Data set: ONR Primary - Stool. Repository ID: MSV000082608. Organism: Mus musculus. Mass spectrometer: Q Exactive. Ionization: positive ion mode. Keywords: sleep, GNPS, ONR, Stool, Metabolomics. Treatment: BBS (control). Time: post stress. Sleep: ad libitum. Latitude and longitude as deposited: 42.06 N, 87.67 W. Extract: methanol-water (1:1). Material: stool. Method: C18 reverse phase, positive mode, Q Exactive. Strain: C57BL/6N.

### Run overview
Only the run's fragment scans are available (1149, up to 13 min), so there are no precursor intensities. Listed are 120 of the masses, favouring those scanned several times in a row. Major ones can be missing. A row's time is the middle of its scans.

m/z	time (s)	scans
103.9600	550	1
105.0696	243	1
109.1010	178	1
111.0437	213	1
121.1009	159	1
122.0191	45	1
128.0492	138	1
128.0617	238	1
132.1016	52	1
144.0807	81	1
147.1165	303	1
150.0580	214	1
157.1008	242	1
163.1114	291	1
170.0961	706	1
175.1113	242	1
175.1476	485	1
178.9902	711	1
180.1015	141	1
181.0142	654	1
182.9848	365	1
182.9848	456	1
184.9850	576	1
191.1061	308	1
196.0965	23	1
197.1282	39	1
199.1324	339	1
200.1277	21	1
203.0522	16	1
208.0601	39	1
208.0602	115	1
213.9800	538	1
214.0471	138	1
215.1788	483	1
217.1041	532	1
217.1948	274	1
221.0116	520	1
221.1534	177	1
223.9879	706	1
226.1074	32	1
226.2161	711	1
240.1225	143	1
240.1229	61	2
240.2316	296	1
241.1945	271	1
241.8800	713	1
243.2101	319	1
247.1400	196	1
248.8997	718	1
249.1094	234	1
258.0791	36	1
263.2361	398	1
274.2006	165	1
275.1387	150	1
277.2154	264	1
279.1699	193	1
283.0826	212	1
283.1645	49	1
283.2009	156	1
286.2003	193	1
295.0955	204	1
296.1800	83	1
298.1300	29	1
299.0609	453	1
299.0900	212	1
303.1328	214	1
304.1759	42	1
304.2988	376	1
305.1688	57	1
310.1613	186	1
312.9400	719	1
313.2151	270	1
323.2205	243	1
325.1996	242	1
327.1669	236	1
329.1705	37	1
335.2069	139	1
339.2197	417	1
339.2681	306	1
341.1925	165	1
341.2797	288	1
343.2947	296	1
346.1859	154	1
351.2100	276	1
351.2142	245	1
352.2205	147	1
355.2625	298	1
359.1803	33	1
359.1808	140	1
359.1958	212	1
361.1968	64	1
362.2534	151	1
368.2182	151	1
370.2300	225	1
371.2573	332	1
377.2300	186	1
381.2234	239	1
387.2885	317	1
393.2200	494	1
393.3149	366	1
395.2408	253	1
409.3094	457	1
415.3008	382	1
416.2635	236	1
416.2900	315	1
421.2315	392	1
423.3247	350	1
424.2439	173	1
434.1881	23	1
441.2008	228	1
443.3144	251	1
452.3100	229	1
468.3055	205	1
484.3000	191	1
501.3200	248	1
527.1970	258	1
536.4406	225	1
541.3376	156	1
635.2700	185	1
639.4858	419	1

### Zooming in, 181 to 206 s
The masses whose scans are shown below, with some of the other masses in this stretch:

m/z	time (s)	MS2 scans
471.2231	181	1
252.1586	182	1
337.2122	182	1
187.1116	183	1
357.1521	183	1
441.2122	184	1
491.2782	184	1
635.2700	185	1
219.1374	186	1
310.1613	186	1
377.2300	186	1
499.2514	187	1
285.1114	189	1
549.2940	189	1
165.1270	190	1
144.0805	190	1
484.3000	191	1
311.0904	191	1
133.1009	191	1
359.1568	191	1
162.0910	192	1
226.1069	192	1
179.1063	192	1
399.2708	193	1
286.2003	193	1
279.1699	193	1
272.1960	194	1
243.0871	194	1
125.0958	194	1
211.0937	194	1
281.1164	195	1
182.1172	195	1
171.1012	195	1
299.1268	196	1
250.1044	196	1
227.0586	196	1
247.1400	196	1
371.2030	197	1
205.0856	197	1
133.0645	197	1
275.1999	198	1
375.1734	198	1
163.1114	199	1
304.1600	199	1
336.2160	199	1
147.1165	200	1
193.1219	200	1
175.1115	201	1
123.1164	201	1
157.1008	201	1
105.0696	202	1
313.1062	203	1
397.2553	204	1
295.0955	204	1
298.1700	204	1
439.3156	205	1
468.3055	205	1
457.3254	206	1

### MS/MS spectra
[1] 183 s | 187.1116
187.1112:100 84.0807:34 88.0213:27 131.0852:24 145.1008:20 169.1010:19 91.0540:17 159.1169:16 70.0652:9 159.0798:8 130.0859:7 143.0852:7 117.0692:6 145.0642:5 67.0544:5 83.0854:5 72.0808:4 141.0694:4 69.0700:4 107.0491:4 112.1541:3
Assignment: Neutral losses: H2O to 169.1010, CO to 159.1169, C2H4 to 159.0798, C2H2O to 145.1008. By mass alone: 169.1010 C13H13+, 159.1169 C12H15+, 145.1008 C11H13+, 143.0852 C11H11+, 141.0694 C11H9+, 131.0852 C10H11+, 117.0692 C9H9+, 107.0491 C7H7O+, 91.0540 C7H7+, 69.0700 C5H9+, 67.0544 C5H7+. Commonly read as 91.0540 (benzyl or tropylium), though other structures fit.

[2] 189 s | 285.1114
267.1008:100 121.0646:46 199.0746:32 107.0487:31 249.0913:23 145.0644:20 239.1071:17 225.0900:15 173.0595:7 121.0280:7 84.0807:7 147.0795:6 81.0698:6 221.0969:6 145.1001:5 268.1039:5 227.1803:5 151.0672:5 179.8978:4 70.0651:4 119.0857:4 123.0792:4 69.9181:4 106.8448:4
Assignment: Ion C17H17O4+, likely [M+H]+ of C17H16O4; structure open. Confidence 0.94.
Assigned peaks: 81.0698 C6H9+; 107.0487 C7H7O+ (loss of C10H10O3); 119.0857 C9H11+ (loss of C8H6O4); 121.0280 C7H5O2+ (loss of C10H12O2); 121.0646 C8H9O+ (loss of C9H8O3); 123.0792 C8H11O+ (loss of C9H6O3); 145.0644 C10H9O+ (loss of C7H8O3); 145.1001 C11H13+ (loss of C6H4O4); 147.0795 C10H11O+ (loss of C7H6O3); 173.0595 C11H9O2+ (loss of C6H8O2); 199.0746 C13H11O2+ (loss of C4H6O2); 225.0900 C15H13O2+ (loss of C2H4O2); 239.1071 C16H15O2+ (loss of CH2O2); 249.0913 C17H13O2+ (loss of 2 H2O); 267.1008 C17H15O3+ (loss of H2O)

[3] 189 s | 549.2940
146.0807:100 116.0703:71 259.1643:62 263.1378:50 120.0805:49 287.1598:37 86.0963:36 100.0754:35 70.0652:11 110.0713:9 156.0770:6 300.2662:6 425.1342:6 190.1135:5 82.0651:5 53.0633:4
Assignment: Ion C27H41N4O8+, likely [M+H]+ of C27H40N4O8; structure open. Confidence 0.97. Class: Carboxylic acids and derivatives.
Assigned peaks: 70.0652 C4H8N+; 82.0651 C5H8N+; 86.0963 C5H12N+; 100.0754 C5H10NO+; 110.0713 C5H8N3+; 116.0703 C5H10NO2+; 120.0805 C8H10N+; 146.0807 C6H12NO3+; 156.0770 C6H10N3O2+; 259.1643 C12H23N2O4+; 263.1378 C14H19N2O3+; 287.1598 C13H23N2O5+

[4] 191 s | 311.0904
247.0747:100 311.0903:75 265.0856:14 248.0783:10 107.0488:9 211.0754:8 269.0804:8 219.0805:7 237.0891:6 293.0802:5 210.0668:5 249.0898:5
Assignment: Ion C18H15O5+, likely [M+H]+ of C18H14O5; structure open. Confidence 0.96.
Assigned peaks: 107.0488 C7H7O+; 211.0754 C14H11O2+ (loss of C4H4O3); 219.0805 C16H11O+ (loss of C2H4O4); 247.0747 C17H11O2+ (loss of CH2O2 + H2O); 249.0898 C17H13O2+ (loss of CH2O3); 265.0856 C17H13O3+ (loss of CH2O2); 269.0804 C16H13O4+ (loss of C2H2O); 293.0802 C18H13O4+ (loss of H2O); 311.0903 C18H15O5+ precursor

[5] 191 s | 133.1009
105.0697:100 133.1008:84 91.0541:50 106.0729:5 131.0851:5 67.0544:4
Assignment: The ion is C10H13+. Confidence 1.00.
Assigned peaks: 67.0544 C5H7+ (loss of C5H6); 91.0541 C7H7+ (loss of C3H6); 105.0697 C8H9+ (loss of C2H4); 133.1008 C10H13+ precursor

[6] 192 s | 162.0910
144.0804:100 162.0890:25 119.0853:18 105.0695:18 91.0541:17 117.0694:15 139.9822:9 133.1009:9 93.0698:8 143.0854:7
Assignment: The ion is C10H12NO+. Confidence 1.00.
Assigned peaks: 91.0541 C7H7+ (loss of C3H5NO); 93.0698 C7H9+ (loss of C3H3NO); 105.0695 C8H9+ (loss of C2H3NO); 117.0694 C9H9+ (loss of CH3NO); 119.0853 C9H11+ (loss of HNCO); 144.0804 C10H10N+ (loss of H2O)

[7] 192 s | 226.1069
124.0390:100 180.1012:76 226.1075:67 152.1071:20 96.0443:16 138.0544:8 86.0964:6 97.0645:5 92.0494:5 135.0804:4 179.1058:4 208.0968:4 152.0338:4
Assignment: Ion C11H16NO4+, likely [M+H]+ of C11H15NO4; structure open. Confidence 0.96. Class: Carboxylic acids and derivatives.
Assigned peaks: 86.0964 C5H12N+ (loss of C6H4O4); 92.0494 C6H6N+ (loss of C5H10O4); 96.0443 C5H6NO+ (loss of C6H10O3); 97.0645 C6H9O+ (loss of C5H7NO3); 124.0390 C6H6NO2+ (loss of C5H10O2); 135.0804 C9H11O+ (loss of C2H5NO3); 138.0544 C7H8NO2+ (loss of C4H8O2); 152.0338 C7H6NO3+ (loss of C4H10O); 152.1071 C9H14NO+ (loss of C2H2O3); 180.1012 C10H14NO2+ (loss of CH2O2); 208.0968 C11H14NO3+ (loss of H2O); 226.1075 C11H16NO4+ precursor
Ranked candidates for C11H15NO4 [M+H]+: Furoyl-leucine, CC(C)CC(NC(=O)c1ccco1)C(=O)O, p=15%; C=C=CC(=O)C(=O)NC(CC(C)C)C(=O)O (in silico), p=6%; other, p=79%

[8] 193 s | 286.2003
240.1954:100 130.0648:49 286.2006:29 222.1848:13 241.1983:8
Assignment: The ion is C15H28NO4+. Confidence 0.98. Class: Carboxylic acids and derivatives.
Assigned peaks: 130.0648 C9H8N+; 222.1848 C14H24NO+ (loss of CH2O2 + H2O); 240.1954 C14H26NO2+ (loss of CH2O2); 286.2006 C15H28NO4+ precursor

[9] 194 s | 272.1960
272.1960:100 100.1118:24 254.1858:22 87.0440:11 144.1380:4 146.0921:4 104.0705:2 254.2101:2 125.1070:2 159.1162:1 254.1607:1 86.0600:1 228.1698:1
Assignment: Best ion formula, uncertain: C13H26N3O3+. Confidence 0.82.
Assigned peaks: 86.0600 C4H8NO+ (loss of C9H18N2O2); 87.0440 C4H7O2+ (loss of C9H19N3O); 100.1118 C6H14N+ (loss of C7H12N2O3); 104.0705 C4H10NO2+ (loss of C9H16N2O); 125.1070 C7H13N2+ (loss of C6H13NO3); 144.1380 C8H18NO+ (loss of C5H8N2O2); 146.0921 C5H12N3O2+ (loss of C8H14O); 159.1162 C12H15+; 228.1698 C11H22N3O2+ (loss of C2H4O); 254.1858 C13H24N3O2+ (loss of H2O); 272.1960 C13H26N3O3+ precursor

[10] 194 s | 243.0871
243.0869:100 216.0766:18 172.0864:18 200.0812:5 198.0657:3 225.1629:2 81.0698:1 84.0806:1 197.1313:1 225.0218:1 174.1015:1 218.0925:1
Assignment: C12H10N4O2, seen as [M+H]+; assigned to lumichrome, Cc1cc2nc3[nH]c(=O)[nH]c(=O)c3nc2cc1C. Confidence 0.94. Class: Pteridines and derivatives.
Assigned peaks: 172.0864 C10H10N3+ (loss of C2HNO2); 198.0657 C11H8N3O+ (loss of CH3NO); 200.0812 C11H10N3O+ (loss of HNCO); 216.0766 C11H10N3O2+ (loss of HCN); 243.0869 C12H11N4O2+ precursor
Ranked candidates for C12H10N4O2 [M+H]+: lumichrome, Cc1cc2nc3[nH]c(=O)[nH]c(=O)c3nc2cc1C, p=94%; other, p=6%

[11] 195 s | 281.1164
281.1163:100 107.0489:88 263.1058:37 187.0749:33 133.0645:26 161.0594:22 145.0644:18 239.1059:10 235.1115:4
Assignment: The ion is C18H17O3+. Confidence 1.00.
Assigned peaks: 107.0489 C7H7O+ (loss of C11H10O2); 133.0645 C9H9O+ (loss of C9H8O2); 145.0644 C10H9O+ (loss of C8H8O2); 161.0594 C10H9O2+ (loss of C8H8O); 187.0749 C12H11O2+ (loss of C6H6O); 235.1115 C17H15O+ (loss of CH2O2); 239.1059 C16H15O2+ (loss of C2H2O); 263.1058 C18H15O2+ (loss of H2O); 281.1163 C18H17O3+ precursor

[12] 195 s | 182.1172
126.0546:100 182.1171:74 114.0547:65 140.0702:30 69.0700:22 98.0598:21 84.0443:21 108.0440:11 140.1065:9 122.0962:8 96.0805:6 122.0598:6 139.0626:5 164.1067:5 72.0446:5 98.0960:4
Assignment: The ion is C10H16NO2+. Confidence 1.00.
Assigned peaks: 69.0700 C5H9+ (loss of C5H7NO2); 72.0446 C3H6NO+ (loss of C7H10O); 84.0443 C4H6NO+ (loss of C6H10O); 96.0805 C6H10N+ (loss of C4H6O2); 98.0598 C5H8NO+ (loss of C5H8O); 98.0960 C6H12N+ (loss of C4H4O2); 108.0440 C6H6NO+ (loss of C4H10O); 114.0547 C5H8NO2+ (loss of C5H8); 122.0598 C7H8NO+ (loss of C3H8O); 122.0962 C8H12N+ (loss of C2H4O2); 126.0546 C6H8NO2+ (loss of C4H8); 140.0702 C7H10NO2+ (loss of C3H6); 140.1065 C8H14NO+ (loss of C2H2O); 164.1067 C10H14NO+ (loss of H2O); 182.1171 C10H16NO2+ precursor

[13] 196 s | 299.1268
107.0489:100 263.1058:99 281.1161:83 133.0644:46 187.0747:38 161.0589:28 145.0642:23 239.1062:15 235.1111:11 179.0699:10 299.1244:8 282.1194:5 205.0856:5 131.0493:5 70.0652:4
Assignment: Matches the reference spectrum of Enterolactone. Formula C18H18O4, ion [M+H]+, structure C1OC(=O)C(Cc2cccc(O)c2)C1Cc1cccc(O)c1.
Assigned peaks: 107.0489 C7H7O+ from *Cc1cccc(O)c1; 133.0644 C9H9O+ (loss of C9H10O3); 145.0642 C10H9O+ (loss of C8H10O3); 161.0589 C10H9O2+ (loss of C8H10O2); 179.0699 C10H11O3+ (loss of C8H8O); 187.0747 C12H11O2+ (loss of C6H8O2); 205.0856 C12H13O3+ (loss of C6H6O); 235.1111 C17H15O+ (loss of CH2O2 + H2O); 239.1062 C16H15O2+ (loss of C2H4O2); 263.1058 C18H15O2+ (loss of 2 H2O); 281.1161 C18H17O3+ (loss of H2O); 299.1244 C18H19O4+ precursor

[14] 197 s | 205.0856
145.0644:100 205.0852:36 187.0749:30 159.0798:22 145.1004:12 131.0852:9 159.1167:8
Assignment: The ion is C12H13O3+. Confidence 1.00.
Assigned peaks: 131.0852 C10H11+ (loss of C2H2O3); 145.0644 C10H9O+ (loss of C2H4O2); 159.0798 C11H11O+ (loss of CH2O2); 187.0749 C12H11O2+ (loss of H2O); 205.0852 C12H13O3+ precursor

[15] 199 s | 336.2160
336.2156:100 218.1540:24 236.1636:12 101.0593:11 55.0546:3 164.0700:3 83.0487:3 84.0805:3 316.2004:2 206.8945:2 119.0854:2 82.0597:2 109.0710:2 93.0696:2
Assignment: The ion is C19H30NO4+. Confidence 0.99.
Assigned peaks: 55.0546 C4H7+; 83.0487 C5H7O+; 84.0805 C5H10N+; 93.0696 C7H9+; 101.0593 C5H9O2+; 119.0854 C9H11+; 164.0700 C9H10NO2+ (loss of C10H20O2); 218.1540 C14H20NO+ (loss of C5H10O3); 236.1636 C14H22NO2+ (loss of C5H8O2); 336.2156 C19H30NO4+ precursor

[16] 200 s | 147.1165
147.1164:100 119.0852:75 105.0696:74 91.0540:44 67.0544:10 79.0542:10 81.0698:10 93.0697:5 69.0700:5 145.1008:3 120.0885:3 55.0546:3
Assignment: The ion is C11H15+. Confidence 1.00.
Assigned peaks: 55.0546 C4H7+ (loss of C7H8); 67.0544 C5H7+ (loss of C6H8); 69.0700 C5H9+ (loss of C6H6); 79.0542 C6H7+ (loss of C5H8); 81.0698 C6H9+ (loss of C5H6); 91.0540 C7H7+ (loss of C4H8); 93.0697 C7H9+ (loss of C4H6); 105.0696 C8H9+ (loss of C3H6); 119.0852 C9H11+ (loss of C2H4); 147.1164 C11H15+ precursor

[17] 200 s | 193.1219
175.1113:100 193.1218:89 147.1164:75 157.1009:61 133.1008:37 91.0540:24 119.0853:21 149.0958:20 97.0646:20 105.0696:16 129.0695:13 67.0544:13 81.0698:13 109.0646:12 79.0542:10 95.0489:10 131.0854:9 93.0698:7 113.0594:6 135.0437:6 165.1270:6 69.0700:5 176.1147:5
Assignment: The ion is C12H17O2+. Confidence 1.00.
Assigned peaks: 67.0544 C5H7+ (loss of C7H10O2); 69.0700 C5H9+ (loss of C7H8O2); 79.0542 C6H7+ (loss of C6H10O2); 81.0698 C6H9+ (loss of C6H8O2); 91.0540 C7H7+ (loss of C5H10O2); 93.0698 C7H9+ (loss of C5H8O2); 95.0489 C6H7O+ (loss of C6H10O); 97.0646 C6H9O+ (loss of C6H8O); 105.0696 C8H9+ (loss of C4H8O2); 109.0646 C7H9O+ (loss of C5H8O); 113.0594 C6H9O2+ (loss of C6H8); 119.0853 C9H11+ (loss of C3H6O2); 129.0695 C10H9+; 131.0854 C10H11+ (loss of C2H6O2); 133.1008 C10H13+ (loss of C2H4O2); 135.0437 C8H7O2+ (loss of C4H10); 147.1164 C11H15+ (loss of CH2O2); 149.0958 C10H13O+ (loss of C2H4O); 157.1009 C12H13+ (loss of 2 H2O); 165.1270 C11H17O+ (loss of CO); 175.1113 C12H15O+ (loss of H2O); 193.1218 C12H17O2+ precursor

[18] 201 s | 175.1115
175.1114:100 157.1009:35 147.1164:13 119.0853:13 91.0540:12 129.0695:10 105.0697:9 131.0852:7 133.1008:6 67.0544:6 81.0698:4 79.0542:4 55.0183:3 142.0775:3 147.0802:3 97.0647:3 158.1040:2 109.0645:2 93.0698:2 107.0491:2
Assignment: The ion is C12H15O+. Confidence 1.00.
Assigned peaks: 55.0183 C3H3O+ (loss of C9H12); 67.0544 C5H7+ (loss of C7H8O); 79.0542 C6H7+ (loss of C6H8O); 81.0698 C6H9+ (loss of C6H6O); 91.0540 C7H7+ (loss of C5H8O); 93.0698 C7H9+ (loss of C5H6O); 97.0647 C6H9O+ (loss of C6H6); 105.0697 C8H9+ (loss of C4H6O); 107.0491 C7H7O+ (loss of C5H8); 109.0645 C7H9O+ (loss of C5H6); 119.0853 C9H11+ (loss of C3H4O); 129.0695 C10H9+ (loss of C2H6O); 131.0852 C10H11+ (loss of C2H4O); 133.1008 C10H13+ (loss of C2H2O); 147.0802 C10H11O+ (loss of C2H4); 147.1164 C11H15+ (loss of CO); 157.1009 C12H13+ (loss of H2O); 175.1114 C12H15O+ precursor

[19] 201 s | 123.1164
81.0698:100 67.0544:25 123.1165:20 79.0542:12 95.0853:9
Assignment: The ion is C9H15+. Confidence 1.00.
Assigned peaks: 67.0544 C5H7+ (loss of C4H8); 79.0542 C6H7+ (loss of C3H8); 81.0698 C6H9+ (loss of C3H6); 95.0853 C7H11+ (loss of C2H4); 123.1165 C9H15+ precursor

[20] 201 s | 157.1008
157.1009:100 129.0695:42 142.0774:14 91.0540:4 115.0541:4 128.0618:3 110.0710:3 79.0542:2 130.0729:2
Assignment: The ion is C12H13+. Confidence 1.00.
Assigned peaks: 79.0542 C6H7+ (loss of C6H6); 91.0540 C7H7+ (loss of C5H6); 115.0541 C9H7+ (loss of C3H6); 129.0695 C10H9+ (loss of C2H4); 142.0774 C11H10+•; 157.1009 C12H13+ precursor

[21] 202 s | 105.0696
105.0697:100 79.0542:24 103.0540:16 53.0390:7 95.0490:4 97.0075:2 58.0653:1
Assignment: The ion is C8H9+. Confidence 1.00.
Assigned peaks: 53.0390 C4H5+ (loss of C4H4); 79.0542 C6H7+ (loss of C2H2); 105.0697 C8H9+ precursor

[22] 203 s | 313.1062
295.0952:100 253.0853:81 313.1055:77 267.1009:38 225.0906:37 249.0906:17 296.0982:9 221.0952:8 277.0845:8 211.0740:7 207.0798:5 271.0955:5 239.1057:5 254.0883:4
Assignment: Ion C18H17O5+, likely [M+H]+ of C18H16O5; structure open. Confidence 0.90.
Assigned peaks: 207.0798 C15H11O+ (loss of C3H6O4); 211.0740 C14H11O2+ (loss of C4H6O3); 221.0952 C16H13O+ (loss of C2H4O4); 225.0906 C15H13O2+ (loss of C3H4O3); 239.1057 C16H15O2+ (loss of C2H2O3); 249.0906 C17H13O2+ (loss of CH2O2 + H2O); 253.0853 C16H13O3+ (loss of C2H4O2); 267.1009 C17H15O3+ (loss of CH2O2); 271.0955 C16H15O4+ (loss of C2H2O); 277.0845 C18H13O3+ (loss of 2 H2O); 295.0952 C18H15O4+ (loss of H2O); 313.1055 C18H17O5+ precursor

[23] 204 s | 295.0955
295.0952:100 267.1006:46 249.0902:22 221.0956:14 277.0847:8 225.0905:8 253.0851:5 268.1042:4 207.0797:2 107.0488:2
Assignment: Appears at about the same time as scan 22, and the two masses fit one molecule, C18H16O5, as [M+H]+ there and [M+H-H2O]+ here. That would make the ion C18H15O4+.
Assigned peaks: 107.0488 C7H7O+ (loss of C11H8O3); 207.0797 C15H11O+ (loss of C3H4O3); 221.0956 C16H13O+ (loss of C2H2O3); 225.0905 C15H13O2+ (loss of C3H2O2); 249.0902 C17H13O2+ (loss of CH2O2); 253.0851 C16H13O3+ (loss of C2H2O); 267.1006 C17H15O3+ (loss of CO); 277.0847 C18H13O3+ (loss of H2O); 295.0952 C18H15O4+ precursor

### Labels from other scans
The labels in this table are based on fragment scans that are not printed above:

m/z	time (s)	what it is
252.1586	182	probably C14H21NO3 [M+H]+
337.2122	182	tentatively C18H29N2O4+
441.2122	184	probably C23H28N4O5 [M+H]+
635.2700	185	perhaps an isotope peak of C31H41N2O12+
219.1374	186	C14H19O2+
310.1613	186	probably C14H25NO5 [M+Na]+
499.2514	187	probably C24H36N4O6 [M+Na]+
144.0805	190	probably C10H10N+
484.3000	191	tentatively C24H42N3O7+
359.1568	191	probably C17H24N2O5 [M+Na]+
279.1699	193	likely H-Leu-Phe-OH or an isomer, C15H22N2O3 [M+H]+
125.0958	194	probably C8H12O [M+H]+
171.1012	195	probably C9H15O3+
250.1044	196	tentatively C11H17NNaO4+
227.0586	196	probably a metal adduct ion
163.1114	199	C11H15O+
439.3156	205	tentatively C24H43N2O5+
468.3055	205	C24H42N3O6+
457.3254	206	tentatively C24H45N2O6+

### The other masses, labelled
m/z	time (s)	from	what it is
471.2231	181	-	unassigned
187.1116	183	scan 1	unassigned
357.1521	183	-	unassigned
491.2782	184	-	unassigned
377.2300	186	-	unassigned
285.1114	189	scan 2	probably C17H16O4 [M+H]+
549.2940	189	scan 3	probably C27H40N4O8 [M+H]+
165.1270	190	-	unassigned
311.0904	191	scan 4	probably C18H14O5 [M+H]+
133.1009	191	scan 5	C10H13+
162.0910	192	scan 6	C10H12NO+
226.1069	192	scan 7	probably C11H15NO4 [M+H]+
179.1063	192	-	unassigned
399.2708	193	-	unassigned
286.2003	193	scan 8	C15H28NO4+
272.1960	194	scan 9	tentatively C13H26N3O3+
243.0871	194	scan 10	lumichrome, C12H10N4O2 [M+H]+
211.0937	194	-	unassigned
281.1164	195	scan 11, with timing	probably [M+H-H2O]+ of the molecule that gives 299.1268 (putatively Enterolactone)
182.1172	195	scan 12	C10H16NO2+
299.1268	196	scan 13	putatively Enterolactone, C18H18O4 [M+H]+
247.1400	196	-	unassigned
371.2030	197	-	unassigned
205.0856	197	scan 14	C12H13O3+
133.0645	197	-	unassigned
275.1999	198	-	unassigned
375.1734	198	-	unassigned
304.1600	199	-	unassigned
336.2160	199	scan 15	C19H30NO4+
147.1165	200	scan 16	C11H15+
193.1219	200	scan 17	C12H17O2+
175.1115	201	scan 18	C12H15O+
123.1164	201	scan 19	C9H15+
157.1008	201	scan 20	C12H13+
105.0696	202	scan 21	C8H9+
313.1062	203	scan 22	probably C18H16O5 [M+H]+
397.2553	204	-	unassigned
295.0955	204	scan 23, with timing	probably [M+H-H2O]+ of the molecule that gives 313.1062 (C18H16O5)
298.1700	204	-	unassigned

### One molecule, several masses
- At 196 s, 2 masses probably come from one molecule, putatively Enterolactone (C18H18O4): 299.1268 [M+H]+ and 281.1164 [M+H-H2O]+.
- At 203 s, 2 masses probably come from one molecule, C18H16O5: 313.1062 [M+H]+ and 295.0955 [M+H-H2O]+.